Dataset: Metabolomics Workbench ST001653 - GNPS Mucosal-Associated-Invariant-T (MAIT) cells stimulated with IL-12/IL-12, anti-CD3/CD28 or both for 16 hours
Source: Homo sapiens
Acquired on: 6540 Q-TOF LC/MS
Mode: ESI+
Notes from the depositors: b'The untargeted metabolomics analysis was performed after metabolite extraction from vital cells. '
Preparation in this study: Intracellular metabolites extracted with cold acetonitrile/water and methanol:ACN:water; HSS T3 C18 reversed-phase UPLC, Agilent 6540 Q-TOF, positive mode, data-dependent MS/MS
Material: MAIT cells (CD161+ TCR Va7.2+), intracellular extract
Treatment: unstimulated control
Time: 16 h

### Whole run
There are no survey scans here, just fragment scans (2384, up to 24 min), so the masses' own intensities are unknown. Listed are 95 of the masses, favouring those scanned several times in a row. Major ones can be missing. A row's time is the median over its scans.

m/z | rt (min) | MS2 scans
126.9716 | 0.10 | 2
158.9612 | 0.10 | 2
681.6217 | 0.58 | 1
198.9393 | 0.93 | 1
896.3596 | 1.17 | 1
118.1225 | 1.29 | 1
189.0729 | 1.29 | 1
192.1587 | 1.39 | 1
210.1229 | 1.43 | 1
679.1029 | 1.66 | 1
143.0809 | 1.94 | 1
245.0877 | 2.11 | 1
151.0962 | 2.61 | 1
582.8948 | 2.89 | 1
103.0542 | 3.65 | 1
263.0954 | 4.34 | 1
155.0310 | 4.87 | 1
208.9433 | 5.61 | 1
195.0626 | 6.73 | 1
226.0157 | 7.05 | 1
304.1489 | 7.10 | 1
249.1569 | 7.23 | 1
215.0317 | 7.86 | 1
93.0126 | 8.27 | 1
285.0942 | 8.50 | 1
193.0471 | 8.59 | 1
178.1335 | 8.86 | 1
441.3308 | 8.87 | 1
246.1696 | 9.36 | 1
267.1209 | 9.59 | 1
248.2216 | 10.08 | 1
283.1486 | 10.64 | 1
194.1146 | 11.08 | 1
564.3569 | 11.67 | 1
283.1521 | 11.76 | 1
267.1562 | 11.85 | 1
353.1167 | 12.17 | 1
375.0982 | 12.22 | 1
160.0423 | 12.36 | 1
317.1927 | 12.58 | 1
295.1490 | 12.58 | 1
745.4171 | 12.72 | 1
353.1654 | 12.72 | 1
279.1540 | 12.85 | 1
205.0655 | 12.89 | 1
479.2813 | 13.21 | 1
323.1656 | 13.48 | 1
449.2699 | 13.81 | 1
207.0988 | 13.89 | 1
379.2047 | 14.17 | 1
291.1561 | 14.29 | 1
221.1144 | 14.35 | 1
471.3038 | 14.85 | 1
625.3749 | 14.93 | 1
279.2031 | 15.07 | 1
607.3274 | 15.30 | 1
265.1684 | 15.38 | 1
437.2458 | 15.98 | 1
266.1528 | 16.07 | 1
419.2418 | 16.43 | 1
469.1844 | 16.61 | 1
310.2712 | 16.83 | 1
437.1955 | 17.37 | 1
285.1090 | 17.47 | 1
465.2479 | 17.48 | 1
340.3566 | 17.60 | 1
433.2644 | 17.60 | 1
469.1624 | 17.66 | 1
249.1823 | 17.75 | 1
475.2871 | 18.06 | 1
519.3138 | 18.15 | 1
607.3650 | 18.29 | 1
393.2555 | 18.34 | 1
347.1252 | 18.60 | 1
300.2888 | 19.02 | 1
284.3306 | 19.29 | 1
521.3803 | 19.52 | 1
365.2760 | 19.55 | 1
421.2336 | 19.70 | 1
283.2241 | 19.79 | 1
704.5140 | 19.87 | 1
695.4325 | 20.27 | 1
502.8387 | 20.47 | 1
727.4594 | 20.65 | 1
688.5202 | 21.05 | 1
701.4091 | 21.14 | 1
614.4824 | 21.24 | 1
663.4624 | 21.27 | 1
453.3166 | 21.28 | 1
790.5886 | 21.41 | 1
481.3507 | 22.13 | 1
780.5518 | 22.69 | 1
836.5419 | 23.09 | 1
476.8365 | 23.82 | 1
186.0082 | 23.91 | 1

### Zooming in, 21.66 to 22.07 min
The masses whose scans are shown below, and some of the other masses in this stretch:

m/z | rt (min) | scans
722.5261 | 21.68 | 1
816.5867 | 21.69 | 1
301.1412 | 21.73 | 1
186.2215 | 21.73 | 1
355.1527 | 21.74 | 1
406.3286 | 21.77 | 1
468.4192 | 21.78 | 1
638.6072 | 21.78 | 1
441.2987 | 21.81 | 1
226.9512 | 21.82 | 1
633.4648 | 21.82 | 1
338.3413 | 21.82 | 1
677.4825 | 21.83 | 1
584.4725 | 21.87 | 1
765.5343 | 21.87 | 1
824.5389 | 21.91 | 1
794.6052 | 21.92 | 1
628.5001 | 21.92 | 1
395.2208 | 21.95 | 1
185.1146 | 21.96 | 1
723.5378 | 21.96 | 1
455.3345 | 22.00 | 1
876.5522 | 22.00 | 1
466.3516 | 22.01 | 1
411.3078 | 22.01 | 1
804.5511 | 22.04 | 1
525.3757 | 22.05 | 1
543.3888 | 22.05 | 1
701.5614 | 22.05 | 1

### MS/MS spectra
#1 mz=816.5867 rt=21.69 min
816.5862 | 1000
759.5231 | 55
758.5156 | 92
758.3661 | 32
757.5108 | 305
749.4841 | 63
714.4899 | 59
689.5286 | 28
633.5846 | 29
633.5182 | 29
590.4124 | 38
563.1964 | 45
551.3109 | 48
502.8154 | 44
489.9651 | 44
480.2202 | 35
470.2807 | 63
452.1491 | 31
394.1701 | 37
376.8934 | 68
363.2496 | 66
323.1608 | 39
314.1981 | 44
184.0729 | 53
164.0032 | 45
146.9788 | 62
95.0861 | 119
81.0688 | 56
Precursor loses C3H9N to 757.5108. Peaks explained: 757.5108 C43H75NaO7P+, 95.0861 C7H11+. Tentative composition C46H84NNaO7P+. Estimated probability 0.57. Likely class: Glycerophospholipids.

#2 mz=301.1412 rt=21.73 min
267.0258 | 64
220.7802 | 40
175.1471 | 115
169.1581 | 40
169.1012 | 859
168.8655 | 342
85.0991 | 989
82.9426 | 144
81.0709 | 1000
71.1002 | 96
Tentative composition C16H22NaO4+. A better scan would help confirm this.

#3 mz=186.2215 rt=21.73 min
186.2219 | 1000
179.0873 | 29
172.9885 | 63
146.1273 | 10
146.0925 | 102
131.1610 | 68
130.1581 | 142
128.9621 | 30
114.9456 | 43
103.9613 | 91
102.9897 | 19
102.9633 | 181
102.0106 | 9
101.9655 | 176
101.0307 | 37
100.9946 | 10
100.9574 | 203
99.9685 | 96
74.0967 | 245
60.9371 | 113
Precursor loses C4H8 to 130.1581. Ion formula C12H28N+; adduct and structure open. A better scan would help confirm this.

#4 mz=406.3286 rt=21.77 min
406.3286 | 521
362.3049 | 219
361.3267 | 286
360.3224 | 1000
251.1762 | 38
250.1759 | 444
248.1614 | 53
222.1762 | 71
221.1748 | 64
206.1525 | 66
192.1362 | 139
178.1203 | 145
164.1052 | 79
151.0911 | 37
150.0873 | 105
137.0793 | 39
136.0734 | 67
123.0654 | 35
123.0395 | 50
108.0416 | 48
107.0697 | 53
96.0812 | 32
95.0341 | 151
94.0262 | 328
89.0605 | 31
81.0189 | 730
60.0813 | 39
Precursor loses CH2O2 to 360.3224. Fragments with one fitting formula: 107.0697 C4H11O3+. Ranked ion formulas (unconfirmed): C20H44N3O5+, score 0.16. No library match.

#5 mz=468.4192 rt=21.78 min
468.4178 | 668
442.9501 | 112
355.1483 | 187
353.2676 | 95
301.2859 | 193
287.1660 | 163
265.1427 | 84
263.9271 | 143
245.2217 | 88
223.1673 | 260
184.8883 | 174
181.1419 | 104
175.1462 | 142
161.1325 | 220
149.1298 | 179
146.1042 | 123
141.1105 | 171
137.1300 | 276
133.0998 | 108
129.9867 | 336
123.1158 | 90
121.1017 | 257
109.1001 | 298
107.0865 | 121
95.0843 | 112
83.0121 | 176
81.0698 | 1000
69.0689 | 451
Peaks explained: 81.0698 C6H9+, 69.0689 C5H9+. Tentative composition C32H54NO+.

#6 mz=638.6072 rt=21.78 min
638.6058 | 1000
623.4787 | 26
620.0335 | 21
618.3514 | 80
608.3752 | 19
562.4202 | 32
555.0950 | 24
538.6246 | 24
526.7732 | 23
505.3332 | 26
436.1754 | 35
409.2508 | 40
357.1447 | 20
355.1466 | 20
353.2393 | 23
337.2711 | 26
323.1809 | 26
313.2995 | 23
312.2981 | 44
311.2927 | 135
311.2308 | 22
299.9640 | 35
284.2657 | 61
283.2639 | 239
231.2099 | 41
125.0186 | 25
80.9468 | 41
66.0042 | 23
Fragment formulas: 311.2927 C20H39O2+, 283.2639 C18H35O2+, 231.2099 C17H27+. Tentative composition C40H80NO4+.

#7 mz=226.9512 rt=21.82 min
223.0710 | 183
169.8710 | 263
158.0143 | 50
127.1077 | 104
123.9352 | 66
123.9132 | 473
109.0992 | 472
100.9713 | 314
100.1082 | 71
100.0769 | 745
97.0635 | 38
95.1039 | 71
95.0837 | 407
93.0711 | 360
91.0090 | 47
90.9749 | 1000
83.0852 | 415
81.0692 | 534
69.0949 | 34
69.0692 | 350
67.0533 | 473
Reads as salt cluster ion. A better scan would help confirm this. Estimated probability 0.95.

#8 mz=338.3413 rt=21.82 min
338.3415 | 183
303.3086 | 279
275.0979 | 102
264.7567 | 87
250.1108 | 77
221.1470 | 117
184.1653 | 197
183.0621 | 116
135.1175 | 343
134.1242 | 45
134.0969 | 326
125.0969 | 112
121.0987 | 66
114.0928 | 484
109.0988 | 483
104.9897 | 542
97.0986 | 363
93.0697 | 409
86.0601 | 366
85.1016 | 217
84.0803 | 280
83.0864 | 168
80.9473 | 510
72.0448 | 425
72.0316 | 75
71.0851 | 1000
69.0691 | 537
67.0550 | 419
Assigned ions: 72.0448 C3H6NO+, 71.0851 C5H11+, 69.0691 C5H9+, 67.0550 C5H7+. Ion C22H44NO+, likely [M+H]+ of C22H43NO; structure open. Estimated probability 0.79.
Candidates for C22H43NO [M+H]+, with the chance of each:
N-pentylheptadec-9-enamide, CCCCCCCC=CCCCCCCCC(=O)NCCCCC, p=0.09
amylamine-C17:1, CCCCCCC=CCCCCCCCCC(=O)NCCCCC, p=0.04
none of these, p=0.87

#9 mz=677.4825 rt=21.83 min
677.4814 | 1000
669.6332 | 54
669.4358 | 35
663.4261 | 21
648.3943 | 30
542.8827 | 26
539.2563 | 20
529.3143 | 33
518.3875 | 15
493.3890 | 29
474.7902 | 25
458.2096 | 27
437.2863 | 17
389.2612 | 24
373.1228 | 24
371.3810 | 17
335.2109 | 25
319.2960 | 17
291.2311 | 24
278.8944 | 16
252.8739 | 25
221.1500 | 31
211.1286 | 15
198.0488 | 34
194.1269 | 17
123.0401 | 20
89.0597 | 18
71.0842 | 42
Tentative composition C34H70NaO11+. Another ion of the same compound would help confirm this.

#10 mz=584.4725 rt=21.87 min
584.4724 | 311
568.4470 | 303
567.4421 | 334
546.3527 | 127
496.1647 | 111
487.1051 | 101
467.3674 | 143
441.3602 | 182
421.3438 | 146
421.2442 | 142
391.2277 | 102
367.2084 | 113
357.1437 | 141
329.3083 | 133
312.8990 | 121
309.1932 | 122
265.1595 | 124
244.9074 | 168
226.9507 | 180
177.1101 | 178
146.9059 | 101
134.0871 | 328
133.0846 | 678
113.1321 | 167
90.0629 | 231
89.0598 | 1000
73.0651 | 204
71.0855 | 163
Ion C30H66NO9+, likely [M+NH4]+ of C30H62O9; structure open.

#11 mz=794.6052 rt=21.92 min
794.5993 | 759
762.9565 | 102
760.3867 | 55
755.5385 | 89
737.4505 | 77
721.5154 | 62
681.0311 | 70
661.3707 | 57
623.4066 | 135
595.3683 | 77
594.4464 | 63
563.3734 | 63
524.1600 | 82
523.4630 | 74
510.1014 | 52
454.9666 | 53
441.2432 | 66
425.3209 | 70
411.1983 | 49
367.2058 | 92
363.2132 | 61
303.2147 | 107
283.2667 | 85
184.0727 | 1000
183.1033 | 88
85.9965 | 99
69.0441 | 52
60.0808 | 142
Assigned ions: 623.4066 C35H60O7P+, 184.0727 C5H15NO4P+, 60.0808 C3H10N+. Lipid: PC O-38:5 (C46H84NO7P, [M+H]+).

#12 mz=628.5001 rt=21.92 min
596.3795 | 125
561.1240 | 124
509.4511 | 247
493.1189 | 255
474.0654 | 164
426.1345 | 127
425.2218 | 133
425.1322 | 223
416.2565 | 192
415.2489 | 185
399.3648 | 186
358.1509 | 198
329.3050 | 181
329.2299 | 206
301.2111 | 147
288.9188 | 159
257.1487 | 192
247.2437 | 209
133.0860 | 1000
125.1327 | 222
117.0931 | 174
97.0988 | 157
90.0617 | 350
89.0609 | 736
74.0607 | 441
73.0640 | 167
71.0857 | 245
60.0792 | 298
Fragment formulas: 329.3050 C20H41O3+, 133.0860 C6H13O3+, 125.1327 C9H17+, 71.0857 C5H11+. Tentative composition C32H70NO10+.

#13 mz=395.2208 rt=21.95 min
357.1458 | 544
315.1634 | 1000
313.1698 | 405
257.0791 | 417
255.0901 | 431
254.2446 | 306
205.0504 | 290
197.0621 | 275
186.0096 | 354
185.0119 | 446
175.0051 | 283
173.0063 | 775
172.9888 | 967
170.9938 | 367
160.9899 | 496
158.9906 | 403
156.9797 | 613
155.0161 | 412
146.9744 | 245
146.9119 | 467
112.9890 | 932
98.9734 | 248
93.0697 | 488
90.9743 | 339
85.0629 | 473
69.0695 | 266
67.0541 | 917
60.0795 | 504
Fragments with one fitting formula: 93.0697 C7H9+, 69.0695 C5H9+, 67.0541 C5H7+. Formula: undetermined. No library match.

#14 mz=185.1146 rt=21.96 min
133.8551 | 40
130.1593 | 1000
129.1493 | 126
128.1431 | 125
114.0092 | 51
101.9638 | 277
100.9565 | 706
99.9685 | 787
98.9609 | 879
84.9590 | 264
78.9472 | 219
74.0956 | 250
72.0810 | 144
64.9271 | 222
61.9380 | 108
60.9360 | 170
Fragments with one fitting formula: 74.0956 C4H12N+. Formula: undetermined. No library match.

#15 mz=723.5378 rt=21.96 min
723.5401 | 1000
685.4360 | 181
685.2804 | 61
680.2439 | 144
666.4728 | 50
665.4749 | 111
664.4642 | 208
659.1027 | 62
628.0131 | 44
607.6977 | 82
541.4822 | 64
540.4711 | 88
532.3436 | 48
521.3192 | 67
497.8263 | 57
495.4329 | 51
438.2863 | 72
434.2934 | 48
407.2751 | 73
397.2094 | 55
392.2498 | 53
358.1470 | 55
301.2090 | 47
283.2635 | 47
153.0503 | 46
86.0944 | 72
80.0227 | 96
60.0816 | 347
Precursor loses C3H9N to 664.4642. Fragments with one fitting formula: 60.0816 C3H10N+. Formula: undetermined. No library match.

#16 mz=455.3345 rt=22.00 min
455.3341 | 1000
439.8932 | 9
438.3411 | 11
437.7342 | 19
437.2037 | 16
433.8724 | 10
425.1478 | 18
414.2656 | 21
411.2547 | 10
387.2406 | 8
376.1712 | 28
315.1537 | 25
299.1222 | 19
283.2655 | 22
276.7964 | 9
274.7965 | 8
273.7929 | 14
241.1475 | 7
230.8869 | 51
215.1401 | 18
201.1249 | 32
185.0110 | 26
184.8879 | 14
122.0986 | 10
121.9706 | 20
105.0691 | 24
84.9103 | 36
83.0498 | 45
Fragments with one fitting formula: 105.0691 C8H9+, 83.0498 C5H7O+. Formula: undetermined. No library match.

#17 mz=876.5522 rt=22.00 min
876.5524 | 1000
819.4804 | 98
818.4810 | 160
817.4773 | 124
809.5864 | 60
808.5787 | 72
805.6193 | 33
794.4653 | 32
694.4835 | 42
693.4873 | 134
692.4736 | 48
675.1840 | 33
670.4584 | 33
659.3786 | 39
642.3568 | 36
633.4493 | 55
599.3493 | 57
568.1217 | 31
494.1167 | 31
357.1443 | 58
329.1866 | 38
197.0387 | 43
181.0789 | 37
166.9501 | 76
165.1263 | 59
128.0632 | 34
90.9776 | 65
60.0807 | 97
Precursor loses C3H9N to 817.4773. A weak lead: PC 42:10, C50H80NO8P, [M+Na]+. A better scan would help confirm this. Estimated probability 0.64.

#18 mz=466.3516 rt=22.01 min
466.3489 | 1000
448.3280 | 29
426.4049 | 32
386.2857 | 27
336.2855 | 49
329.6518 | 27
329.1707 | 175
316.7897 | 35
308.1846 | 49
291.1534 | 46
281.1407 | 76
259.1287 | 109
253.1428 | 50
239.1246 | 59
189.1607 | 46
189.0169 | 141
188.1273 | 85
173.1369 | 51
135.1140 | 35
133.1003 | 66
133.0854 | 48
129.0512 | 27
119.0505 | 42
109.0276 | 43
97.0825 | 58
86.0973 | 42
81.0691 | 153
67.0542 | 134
Fragments with one fitting formula: 133.1003 C10H13+, 86.0973 C5H12N+, 81.0691 C6H9+, 67.0542 C5H7+. Commonly read as 86.0973 (leucine or isoleucine immonium), though other structures fit. Formula: undetermined. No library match.

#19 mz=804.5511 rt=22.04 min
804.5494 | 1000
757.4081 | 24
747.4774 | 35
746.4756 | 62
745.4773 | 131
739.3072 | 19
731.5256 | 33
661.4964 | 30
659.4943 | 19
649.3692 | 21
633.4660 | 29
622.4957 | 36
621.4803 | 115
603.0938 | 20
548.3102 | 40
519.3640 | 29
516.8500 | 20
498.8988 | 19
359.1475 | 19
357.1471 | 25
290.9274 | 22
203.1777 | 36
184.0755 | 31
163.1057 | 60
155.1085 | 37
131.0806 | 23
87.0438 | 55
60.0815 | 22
Precursor loses C3H9N to 745.4773. Assigned ions: 746.4756 C40H70NNaO8P+, 745.4773 C41H71NaO8P+, 661.4964 C40H70O5P+, 548.3102 C28H48NNaO6P+, 184.0755 C12H10NO+, 87.0438 C4H7O2+. A weak lead: PC 36:4, C44H80NO8P, [M+Na]+. Estimated probability 0.62.

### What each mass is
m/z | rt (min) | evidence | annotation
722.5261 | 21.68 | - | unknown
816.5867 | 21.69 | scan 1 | tentatively C46H84NNaO7P+
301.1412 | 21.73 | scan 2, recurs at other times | tentatively C16H22NaO4+ (perhaps background, or a peak's tail)
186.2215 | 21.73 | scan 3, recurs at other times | probably C12H28N+ (perhaps background, or a peak's tail)
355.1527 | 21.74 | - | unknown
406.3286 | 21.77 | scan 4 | unknown
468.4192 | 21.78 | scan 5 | tentatively C32H54NO+
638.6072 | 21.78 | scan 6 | tentatively C40H80NO4+
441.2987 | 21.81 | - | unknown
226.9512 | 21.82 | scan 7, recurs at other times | probably a salt cluster ion (perhaps background, or a peak's tail)
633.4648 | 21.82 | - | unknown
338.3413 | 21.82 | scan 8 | probably C22H43NO [M+H]+
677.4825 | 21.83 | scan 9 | tentatively C34H70NaO11+
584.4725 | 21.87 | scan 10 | probably C30H62O9 [M+NH4]+
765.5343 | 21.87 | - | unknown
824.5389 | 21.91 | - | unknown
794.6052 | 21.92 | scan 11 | PC O-38:5, C46H84NO7P [M+H]+
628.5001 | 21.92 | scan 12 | tentatively C32H70NO10+
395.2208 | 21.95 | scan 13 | unknown
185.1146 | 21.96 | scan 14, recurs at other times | unknown (perhaps background, or a peak's tail)
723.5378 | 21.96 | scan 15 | unknown
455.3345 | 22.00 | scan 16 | unknown
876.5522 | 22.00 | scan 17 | tentatively PC 42:10, C50H80NO8P [M+Na]+
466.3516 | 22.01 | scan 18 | unknown
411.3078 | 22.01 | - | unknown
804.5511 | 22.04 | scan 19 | tentatively PC 36:4, C44H80NO8P [M+Na]+
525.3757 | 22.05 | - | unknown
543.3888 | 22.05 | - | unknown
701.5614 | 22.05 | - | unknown